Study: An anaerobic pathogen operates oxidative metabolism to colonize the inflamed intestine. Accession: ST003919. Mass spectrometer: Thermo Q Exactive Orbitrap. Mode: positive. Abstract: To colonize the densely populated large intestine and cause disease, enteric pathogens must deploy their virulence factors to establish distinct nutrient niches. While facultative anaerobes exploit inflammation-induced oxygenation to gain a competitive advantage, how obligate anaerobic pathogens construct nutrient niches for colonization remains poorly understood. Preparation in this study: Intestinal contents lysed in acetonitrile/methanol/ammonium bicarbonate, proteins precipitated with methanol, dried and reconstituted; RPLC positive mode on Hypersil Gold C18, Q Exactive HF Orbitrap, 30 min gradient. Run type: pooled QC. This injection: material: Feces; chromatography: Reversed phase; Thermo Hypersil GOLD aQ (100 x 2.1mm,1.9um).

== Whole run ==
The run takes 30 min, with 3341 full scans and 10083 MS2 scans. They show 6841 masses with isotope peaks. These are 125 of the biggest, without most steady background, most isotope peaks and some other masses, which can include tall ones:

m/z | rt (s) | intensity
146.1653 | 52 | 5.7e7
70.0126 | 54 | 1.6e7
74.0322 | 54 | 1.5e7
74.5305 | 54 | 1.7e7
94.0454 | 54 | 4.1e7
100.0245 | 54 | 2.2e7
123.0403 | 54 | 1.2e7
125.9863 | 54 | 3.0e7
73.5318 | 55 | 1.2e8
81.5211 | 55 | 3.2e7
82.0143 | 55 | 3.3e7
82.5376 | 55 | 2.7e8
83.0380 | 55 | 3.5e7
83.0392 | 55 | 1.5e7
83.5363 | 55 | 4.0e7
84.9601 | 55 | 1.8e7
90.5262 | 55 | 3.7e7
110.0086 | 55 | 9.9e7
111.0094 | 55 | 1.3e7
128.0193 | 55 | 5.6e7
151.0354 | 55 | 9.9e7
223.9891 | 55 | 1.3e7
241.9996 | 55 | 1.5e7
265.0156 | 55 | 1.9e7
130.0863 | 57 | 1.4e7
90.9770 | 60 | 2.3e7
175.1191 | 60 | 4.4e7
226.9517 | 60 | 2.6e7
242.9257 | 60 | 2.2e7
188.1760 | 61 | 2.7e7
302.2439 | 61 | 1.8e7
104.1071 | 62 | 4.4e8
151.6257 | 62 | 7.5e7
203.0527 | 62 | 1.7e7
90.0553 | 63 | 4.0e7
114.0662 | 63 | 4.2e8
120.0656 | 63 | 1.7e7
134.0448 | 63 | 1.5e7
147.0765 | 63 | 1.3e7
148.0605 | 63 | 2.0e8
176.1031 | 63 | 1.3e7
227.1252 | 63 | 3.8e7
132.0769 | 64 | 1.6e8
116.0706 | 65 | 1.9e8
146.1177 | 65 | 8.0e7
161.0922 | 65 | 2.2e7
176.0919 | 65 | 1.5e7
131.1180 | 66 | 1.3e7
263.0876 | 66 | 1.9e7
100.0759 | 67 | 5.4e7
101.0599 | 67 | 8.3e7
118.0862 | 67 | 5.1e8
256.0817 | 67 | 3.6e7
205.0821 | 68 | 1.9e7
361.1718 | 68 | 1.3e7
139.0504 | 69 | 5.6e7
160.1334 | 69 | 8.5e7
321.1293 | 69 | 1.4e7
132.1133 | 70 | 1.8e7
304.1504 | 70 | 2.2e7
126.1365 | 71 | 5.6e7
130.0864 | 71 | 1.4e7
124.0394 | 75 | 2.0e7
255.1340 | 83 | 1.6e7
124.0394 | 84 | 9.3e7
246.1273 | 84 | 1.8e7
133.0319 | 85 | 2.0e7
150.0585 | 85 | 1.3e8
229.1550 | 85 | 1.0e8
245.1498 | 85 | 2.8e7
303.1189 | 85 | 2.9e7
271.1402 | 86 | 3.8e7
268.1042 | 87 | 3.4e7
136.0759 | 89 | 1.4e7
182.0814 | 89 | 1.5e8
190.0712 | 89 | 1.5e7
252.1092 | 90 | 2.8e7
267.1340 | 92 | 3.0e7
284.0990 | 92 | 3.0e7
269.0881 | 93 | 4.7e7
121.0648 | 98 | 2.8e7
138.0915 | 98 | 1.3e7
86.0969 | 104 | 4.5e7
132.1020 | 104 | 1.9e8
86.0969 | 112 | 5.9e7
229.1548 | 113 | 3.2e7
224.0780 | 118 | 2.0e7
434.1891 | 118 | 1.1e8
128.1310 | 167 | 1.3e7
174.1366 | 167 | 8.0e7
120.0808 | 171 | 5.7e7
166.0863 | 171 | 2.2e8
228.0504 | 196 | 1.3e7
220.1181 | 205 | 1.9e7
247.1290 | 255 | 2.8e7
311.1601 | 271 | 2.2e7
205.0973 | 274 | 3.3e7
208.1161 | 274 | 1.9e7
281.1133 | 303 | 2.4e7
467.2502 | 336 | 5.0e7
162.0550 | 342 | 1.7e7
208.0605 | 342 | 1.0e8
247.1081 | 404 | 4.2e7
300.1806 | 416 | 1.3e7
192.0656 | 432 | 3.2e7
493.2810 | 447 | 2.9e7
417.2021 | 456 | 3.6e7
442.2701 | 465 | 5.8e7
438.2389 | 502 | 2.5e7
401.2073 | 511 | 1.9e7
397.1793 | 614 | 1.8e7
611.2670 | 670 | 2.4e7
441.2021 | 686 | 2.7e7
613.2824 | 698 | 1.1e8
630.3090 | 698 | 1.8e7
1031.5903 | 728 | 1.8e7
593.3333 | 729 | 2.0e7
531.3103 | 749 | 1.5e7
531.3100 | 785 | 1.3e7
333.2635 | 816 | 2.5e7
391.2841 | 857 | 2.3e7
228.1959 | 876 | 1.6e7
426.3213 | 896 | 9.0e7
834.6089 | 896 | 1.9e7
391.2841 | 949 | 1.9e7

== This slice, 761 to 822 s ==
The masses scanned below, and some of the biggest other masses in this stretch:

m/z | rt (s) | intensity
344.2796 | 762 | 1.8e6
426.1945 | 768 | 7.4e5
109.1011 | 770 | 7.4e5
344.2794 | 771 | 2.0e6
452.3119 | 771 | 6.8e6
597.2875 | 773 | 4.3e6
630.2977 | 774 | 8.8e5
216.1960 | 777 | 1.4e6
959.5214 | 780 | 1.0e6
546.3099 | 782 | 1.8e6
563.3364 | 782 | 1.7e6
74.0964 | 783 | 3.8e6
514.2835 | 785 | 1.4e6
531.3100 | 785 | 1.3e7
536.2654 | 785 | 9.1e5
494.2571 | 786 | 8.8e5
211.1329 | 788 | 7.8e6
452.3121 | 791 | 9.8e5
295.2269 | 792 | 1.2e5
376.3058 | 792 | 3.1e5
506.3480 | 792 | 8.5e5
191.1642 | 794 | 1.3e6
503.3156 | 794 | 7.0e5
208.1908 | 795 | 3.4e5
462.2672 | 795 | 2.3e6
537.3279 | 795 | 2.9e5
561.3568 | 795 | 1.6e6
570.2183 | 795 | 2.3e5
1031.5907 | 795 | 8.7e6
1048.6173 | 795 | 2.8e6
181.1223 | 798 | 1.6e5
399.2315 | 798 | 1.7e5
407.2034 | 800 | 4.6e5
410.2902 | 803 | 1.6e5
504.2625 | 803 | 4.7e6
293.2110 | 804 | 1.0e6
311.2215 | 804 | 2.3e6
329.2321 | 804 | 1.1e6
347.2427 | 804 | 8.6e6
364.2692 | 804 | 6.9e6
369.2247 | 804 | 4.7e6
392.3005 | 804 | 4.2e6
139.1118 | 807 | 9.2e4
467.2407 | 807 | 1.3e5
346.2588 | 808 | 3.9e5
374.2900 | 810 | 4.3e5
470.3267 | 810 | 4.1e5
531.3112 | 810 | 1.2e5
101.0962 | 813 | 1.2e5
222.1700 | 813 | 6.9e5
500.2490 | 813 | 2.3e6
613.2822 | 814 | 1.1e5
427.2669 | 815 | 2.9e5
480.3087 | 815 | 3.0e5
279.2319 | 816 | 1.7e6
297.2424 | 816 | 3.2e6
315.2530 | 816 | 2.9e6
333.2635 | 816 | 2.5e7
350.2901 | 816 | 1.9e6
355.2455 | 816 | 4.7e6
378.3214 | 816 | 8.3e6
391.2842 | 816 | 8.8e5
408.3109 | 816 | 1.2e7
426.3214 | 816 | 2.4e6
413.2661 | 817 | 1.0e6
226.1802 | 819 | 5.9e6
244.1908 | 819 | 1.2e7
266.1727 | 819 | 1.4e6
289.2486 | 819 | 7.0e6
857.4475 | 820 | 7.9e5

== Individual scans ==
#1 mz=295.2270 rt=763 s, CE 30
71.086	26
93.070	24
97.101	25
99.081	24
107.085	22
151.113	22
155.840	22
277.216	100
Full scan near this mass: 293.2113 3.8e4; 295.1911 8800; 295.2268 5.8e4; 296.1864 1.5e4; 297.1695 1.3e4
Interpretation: Composition C18H31O3+; not identified further. (p = 1.00)

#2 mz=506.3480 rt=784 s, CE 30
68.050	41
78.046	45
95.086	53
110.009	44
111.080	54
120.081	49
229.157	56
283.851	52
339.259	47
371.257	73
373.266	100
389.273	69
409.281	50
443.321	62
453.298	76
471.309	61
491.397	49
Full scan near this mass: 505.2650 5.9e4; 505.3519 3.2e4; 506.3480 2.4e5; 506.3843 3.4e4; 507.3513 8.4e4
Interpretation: Composition C29H48NO6+; not identified further. This scan alone may not settle the call.

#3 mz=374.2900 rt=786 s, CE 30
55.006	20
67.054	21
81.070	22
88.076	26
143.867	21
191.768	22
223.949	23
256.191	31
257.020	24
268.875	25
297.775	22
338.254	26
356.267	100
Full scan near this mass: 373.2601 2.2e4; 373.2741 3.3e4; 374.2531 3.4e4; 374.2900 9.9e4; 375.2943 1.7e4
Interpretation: Small ions: 88.076 C4H10NO+, 81.070 C6H9+, 67.054 C5H7+.

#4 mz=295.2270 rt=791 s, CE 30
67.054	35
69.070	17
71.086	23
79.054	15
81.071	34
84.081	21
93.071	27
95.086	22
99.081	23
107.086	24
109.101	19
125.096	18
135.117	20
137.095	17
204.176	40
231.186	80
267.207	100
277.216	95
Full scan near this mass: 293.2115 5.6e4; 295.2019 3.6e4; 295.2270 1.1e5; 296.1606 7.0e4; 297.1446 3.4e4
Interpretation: Losses from the precursor: H2O to 277.216. Small ions: 107.086 C8H11+, 99.081 C6H11O+, 95.086 C7H11+, 71.086 C5H11+, 67.054 C5H7+.

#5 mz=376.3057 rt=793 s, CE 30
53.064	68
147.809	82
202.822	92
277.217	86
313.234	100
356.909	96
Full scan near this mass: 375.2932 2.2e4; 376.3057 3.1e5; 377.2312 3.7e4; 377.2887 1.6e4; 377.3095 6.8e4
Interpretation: Tentative composition C20H42NO5+. This scan alone may not settle the call.

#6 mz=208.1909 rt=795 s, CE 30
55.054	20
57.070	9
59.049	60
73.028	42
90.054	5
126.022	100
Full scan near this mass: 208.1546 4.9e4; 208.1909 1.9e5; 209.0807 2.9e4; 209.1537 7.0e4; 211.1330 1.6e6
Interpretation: Composition C10H26NO3+; not identified further. This ion alone may not settle the call. (p = 0.98)

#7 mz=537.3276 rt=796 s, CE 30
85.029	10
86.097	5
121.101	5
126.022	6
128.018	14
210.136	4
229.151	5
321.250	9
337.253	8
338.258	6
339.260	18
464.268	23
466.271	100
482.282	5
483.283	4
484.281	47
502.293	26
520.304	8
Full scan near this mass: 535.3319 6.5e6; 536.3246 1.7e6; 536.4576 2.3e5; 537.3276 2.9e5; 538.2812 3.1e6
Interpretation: Ranked ion formulas (unconfirmed): C27H45N4O7+, score 0.31.

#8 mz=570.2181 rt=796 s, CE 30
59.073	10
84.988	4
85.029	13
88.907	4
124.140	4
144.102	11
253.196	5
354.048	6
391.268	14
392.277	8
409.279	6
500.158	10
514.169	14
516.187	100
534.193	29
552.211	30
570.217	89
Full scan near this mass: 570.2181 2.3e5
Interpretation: Losses from the precursor: 3 H2O to 516.187. Small ions: 144.102 C7H14NO2+.

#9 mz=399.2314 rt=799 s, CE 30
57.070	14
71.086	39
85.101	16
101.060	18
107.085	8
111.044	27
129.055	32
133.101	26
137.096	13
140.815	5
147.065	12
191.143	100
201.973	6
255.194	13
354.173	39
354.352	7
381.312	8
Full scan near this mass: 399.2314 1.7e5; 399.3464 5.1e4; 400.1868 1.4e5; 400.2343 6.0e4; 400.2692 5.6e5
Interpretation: Losses from the precursor: C2H7N to 354.173. Small ions: 133.101 C10H13+, 129.055 C6H9O3+, 111.044 C6H7O2+, 101.060 C5H9O2+, 71.086 C5H11+. Ranked ion formulas (unconfirmed): C20H35N2O4S+, score 0.84. The first would be C20H34N2O4S as [M+H]+.

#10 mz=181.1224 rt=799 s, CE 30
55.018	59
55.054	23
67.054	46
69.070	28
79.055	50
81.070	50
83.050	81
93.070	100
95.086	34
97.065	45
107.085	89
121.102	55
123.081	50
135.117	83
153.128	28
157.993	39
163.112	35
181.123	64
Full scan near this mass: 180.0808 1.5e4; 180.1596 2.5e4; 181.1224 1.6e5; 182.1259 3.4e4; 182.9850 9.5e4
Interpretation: Losses from the precursor: H2O to 163.112, CO to 153.128, CH2O2 to 135.117, C2H4O2 to 121.102. Composition C11H17O2+; not identified further. This scan alone may not settle the call. (p = 0.98)

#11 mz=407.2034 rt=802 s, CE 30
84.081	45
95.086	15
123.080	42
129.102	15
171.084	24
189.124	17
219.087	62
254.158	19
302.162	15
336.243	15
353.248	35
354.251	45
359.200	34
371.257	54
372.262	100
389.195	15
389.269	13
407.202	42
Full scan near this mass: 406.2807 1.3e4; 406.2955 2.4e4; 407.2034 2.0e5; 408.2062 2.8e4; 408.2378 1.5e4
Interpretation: Losses from the precursor: CH4S to 359.200. Tentative composition C18H35N2O4S2+. This spectrum alone may not be enough to confirm it.

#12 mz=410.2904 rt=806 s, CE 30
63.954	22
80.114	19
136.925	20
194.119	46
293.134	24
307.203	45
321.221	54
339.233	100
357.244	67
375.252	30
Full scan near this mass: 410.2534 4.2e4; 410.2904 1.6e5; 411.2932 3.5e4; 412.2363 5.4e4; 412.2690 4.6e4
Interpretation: Composition C23H40NO5+; not identified further. (p = 0.97)

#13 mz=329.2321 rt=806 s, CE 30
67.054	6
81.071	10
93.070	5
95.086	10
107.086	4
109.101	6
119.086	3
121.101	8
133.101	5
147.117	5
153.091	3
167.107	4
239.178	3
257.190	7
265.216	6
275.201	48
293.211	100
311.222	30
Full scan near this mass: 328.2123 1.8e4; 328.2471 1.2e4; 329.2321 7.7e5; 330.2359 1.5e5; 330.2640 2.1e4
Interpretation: Composition C18H33O5+; not identified further. (p = 1.00) Likely class: Fatty Acyls.

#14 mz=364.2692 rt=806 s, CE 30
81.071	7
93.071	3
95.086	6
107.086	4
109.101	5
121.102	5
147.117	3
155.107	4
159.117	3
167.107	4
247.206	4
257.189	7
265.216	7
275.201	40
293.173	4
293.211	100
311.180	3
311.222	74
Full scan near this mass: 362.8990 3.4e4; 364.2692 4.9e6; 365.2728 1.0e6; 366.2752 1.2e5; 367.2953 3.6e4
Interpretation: Ion C18H38NO6+, likely [M+NH4]+ of C18H34O6; structure open. (p = 0.97) Likely class: Fatty Acyls.

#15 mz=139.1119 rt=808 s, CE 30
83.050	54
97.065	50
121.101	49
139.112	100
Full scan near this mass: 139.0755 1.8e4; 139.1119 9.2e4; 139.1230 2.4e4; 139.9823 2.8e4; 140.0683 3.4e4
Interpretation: Losses from the precursor: H2O to 121.101, C3H6 to 97.065, C4H8 to 83.050. Ion C9H15O+, likely [M+H]+ of C9H14O; structure open. (p = 0.78).
Chance of each structure for C9H14O [M+H]+:
  Isophorone, CC1=CC(=O)CC(C)(C)C1 0.36
  CC(C)C1C=CC(=O)CC1 0.10
  2-pentylfuran, CCCCCc1ccco1 0.04
  something else 0.50

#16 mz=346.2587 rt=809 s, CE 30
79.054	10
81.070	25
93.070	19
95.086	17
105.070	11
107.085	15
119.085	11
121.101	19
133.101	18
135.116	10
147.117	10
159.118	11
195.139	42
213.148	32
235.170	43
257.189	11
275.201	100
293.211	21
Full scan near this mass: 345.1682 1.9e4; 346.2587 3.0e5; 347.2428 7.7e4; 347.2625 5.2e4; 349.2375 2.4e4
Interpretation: Tentatively the lipid FA 18:2;O3 (C18H32O5, [M+NH4]+). (p = 0.52)

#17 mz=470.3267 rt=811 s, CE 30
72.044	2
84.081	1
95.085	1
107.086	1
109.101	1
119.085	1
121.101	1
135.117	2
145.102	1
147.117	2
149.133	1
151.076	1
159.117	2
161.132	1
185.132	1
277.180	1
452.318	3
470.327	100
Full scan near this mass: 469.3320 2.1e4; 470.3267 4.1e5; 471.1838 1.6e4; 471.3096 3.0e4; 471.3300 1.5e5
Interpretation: Composition C29H44NO4+; not identified further. (p = 0.99)

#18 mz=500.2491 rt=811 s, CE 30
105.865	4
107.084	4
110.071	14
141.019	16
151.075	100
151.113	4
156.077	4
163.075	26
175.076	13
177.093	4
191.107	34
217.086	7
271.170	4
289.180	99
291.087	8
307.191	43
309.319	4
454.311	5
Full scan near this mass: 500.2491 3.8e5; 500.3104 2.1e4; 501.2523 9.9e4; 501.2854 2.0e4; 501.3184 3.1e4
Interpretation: Ion C24H38NO10+, likely [M+NH4]+ of C24H34O10; structure open. (p = 0.96)

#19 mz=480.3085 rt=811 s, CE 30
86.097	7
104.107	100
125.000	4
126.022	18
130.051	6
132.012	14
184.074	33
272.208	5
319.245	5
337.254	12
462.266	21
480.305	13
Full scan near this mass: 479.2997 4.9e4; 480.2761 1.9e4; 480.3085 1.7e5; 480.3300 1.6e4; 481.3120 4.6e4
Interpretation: Fragments are those of a lysophosphatidylcholine. Mass fits LPC 15:1, C23H46NO7P, as [M+H]+.

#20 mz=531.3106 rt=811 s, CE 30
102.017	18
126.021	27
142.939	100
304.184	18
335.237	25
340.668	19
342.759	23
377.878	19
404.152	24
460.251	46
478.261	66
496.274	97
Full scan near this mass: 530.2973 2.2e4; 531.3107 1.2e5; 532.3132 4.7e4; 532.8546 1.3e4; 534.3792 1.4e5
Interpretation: Losses from the precursor: H2O + NH3 to 496.274. Tentative composition C26H47N2O7S+. (p = 0.79). Likely class: Steroids and steroid derivatives.
Chance of each structure for C26H43NO7S [M+NH4]+:
  7-oxo-taurodeoxycholate, CC(CCC(=O)NCCS(=O)(=O)O)C1CCC2C3C(=O)CC4CC(O)CCC4(C)C3CC(O)C12C 0.34
  CC(CCC(=O)NCCS(=O)(=O)O)C1CCC2C3C(=CC(O)C12C)C1(C)CCC(O)CC1CC3O 0.04
  something else 0.62

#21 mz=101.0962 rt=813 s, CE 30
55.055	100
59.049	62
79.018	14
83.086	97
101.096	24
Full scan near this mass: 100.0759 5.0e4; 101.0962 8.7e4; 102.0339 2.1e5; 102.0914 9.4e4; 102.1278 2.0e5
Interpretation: Losses from the precursor: H2O to 83.086, C3H6 to 59.049, C2H6O to 55.055. Ion C6H13O+, likely [M+H]+ of C6H12O; structure open. (p = 0.73)

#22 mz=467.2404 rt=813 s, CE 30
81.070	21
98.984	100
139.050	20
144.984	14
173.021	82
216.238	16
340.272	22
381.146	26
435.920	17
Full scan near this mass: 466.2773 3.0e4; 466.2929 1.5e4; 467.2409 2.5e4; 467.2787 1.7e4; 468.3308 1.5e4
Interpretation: Small ions: 139.050 C6H7N2O2+, 81.070 C6H9+.

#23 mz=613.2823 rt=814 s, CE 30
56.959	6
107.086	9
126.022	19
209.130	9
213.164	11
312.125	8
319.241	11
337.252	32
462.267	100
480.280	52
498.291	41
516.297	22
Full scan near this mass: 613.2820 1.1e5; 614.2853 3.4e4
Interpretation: Composition C26H49N2O10S2+; not identified further. (p = 0.93)

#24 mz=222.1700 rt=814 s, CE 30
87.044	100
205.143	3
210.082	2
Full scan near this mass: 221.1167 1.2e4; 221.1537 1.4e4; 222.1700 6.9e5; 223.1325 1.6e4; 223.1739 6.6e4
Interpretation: Composition C10H24NO4+; not identified further. (p = 0.98)

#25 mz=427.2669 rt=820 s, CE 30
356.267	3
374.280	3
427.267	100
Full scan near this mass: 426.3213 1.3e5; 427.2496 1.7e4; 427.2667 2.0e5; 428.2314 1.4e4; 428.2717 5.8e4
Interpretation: Tentative composition C21H40NaO7+. This ion alone may not settle the call.

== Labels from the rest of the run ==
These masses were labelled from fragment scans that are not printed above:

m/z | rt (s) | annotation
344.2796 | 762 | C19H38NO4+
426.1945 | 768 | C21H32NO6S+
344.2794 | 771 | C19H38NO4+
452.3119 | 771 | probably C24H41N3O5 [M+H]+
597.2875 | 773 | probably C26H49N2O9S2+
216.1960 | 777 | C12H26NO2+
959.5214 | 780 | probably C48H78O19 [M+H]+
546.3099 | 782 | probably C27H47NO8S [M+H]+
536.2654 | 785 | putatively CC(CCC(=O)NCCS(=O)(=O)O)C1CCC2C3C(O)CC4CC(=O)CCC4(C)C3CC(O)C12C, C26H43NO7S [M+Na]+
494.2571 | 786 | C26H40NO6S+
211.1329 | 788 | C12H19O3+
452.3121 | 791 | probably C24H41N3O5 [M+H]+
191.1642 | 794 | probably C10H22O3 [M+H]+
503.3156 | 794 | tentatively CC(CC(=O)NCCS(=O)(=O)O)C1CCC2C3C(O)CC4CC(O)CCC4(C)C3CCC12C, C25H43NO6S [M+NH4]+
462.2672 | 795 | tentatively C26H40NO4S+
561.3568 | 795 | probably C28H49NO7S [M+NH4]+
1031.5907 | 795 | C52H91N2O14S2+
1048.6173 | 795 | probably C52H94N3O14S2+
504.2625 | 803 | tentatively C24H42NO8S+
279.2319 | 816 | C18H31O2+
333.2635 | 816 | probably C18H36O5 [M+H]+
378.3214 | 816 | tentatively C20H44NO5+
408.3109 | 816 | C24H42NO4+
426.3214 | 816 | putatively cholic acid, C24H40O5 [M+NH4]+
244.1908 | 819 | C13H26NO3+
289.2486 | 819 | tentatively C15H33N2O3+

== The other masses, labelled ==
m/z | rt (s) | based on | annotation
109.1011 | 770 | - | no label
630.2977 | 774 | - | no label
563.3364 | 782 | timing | probably [M+NH4]+ of the molecule that gives 546.3099 (C27H47NO8S)
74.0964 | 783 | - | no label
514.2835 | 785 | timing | probably [M+H]+ of the molecule that gives 536.2654 (C26H43NO7S)
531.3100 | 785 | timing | probably [M+NH4]+ of the molecule that gives 536.2654 (C26H43NO7S)
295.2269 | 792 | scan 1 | C18H31O3+
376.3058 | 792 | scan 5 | tentatively C20H42NO5+
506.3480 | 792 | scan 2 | probably C29H48NO6+
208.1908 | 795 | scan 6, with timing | probably [M+NH4]+ of the molecule that gives 191.1642 (C10H22O3)
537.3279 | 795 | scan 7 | no label
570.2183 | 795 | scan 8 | no label
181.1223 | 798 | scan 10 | probably C11H17O2+
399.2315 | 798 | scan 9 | no label
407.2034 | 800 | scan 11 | tentatively C18H35N2O4S2+
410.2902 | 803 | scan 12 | C23H40NO5+
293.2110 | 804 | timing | probably [M+H-2H2O]+ of the molecule that gives 346.2588 (tentatively FA 18:2;O3)
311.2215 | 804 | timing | probably [M+H-H2O]+ of the molecule that gives 346.2588 (tentatively FA 18:2;O3)
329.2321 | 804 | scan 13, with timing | probably [M+H]+ of the molecule that gives 346.2588 (tentatively FA 18:2;O3)
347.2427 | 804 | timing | probably [M+H]+ of the molecule that gives 364.2692 (C18H34O6)
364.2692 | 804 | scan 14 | probably C18H34O6 [M+NH4]+
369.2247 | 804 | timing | probably [M+Na]+ of the molecule that gives 364.2692 (C18H34O6)
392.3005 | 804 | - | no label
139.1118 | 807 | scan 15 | probably C9H14O [M+H]+
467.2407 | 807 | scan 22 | no label
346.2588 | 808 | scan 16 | tentatively FA 18:2;O3, C18H32O5 [M+NH4]+
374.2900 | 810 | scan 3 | no label
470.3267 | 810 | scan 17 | C29H44NO4+
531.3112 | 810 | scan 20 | tentatively C26H47N2O7S+
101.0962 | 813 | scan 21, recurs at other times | probably C6H12O [M+H]+ (perhaps background, or a peak's tail)
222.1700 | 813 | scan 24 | C10H24NO4+
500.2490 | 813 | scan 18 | probably C24H34O10 [M+NH4]+
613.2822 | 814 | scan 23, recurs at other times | C26H49N2O10S2+ (perhaps background, or a peak's tail)
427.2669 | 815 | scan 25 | tentatively C21H40NaO7+
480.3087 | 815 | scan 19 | LPC 15:1, C23H46NO7P [M+H]+
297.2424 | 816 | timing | probably [M+H-2H2O]+ of the molecule that gives 333.2635 (C18H36O5)
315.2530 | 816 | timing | probably [M+H-H2O]+ of the molecule that gives 333.2635 (C18H36O5)
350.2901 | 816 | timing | probably [M+NH4]+ of the molecule that gives 333.2635 (C18H36O5)
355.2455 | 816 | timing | probably [M+Na]+ of the molecule that gives 333.2635 (C18H36O5)
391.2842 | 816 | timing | probably [M+H-H2O]+ of the molecule that gives 426.3214 (putatively cholic acid)
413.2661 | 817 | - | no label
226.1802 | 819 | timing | probably [M+H-H2O]+ of the molecule that gives 244.1908 (C13H25NO3)
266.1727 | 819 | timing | probably [M+Na]+ of the molecule that gives 244.1908 (C13H25NO3)
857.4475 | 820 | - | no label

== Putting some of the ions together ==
- At 782 s, 2 masses probably come from one molecule, C27H47NO8S: 546.3099 [M+H]+ and 563.3364 [M+NH4]+.
- At 785 s, 3 masses probably come from one molecule, putatively CC(CCC(=O)NCCS(=O)(=O)O)C1CCC2C3C(O)CC4CC(=O)CCC4(C)C3CC(O)C12C (C26H43NO7S): 536.2654 [M+Na]+, 514.2835 [M+H]+ and 531.3100 [M+NH4]+.
- At 794 s, 2 masses probably come from one molecule, C10H22O3: 191.1642 [M+H]+ and 208.1908 [M+NH4]+.
- At 804 s, 3 masses probably come from one molecule, C18H34O6: 364.2692 [M+NH4]+, 347.2427 [M+H]+ and 369.2247 [M+Na]+.
- At 808 s, 4 masses probably come from one molecule, tentatively FA 18:2;O3 (C18H32O5): 346.2588 [M+NH4]+, 329.2321 [M+H]+, 311.2215 [M+H-H2O]+ and 293.2110 [M+H-2H2O]+.
- At 816 s, 2 masses probably come from one molecule, putatively cholic acid (C24H40O5): 426.3214 [M+NH4]+ and 391.2842 [M+H-H2O]+.
- At 816 s, 5 masses probably come from one molecule, C18H36O5: 333.2635 [M+H]+, 355.2455 [M+Na]+, 350.2901 [M+NH4]+, 315.2530 [M+H-H2O]+ and 297.2424 [M+H-2H2O]+.
- At 819 s, 3 masses probably come from one molecule, C13H25NO3: 244.1908 [M+H]+, 266.1727 [M+Na]+ and 226.1802 [M+H-H2O]+.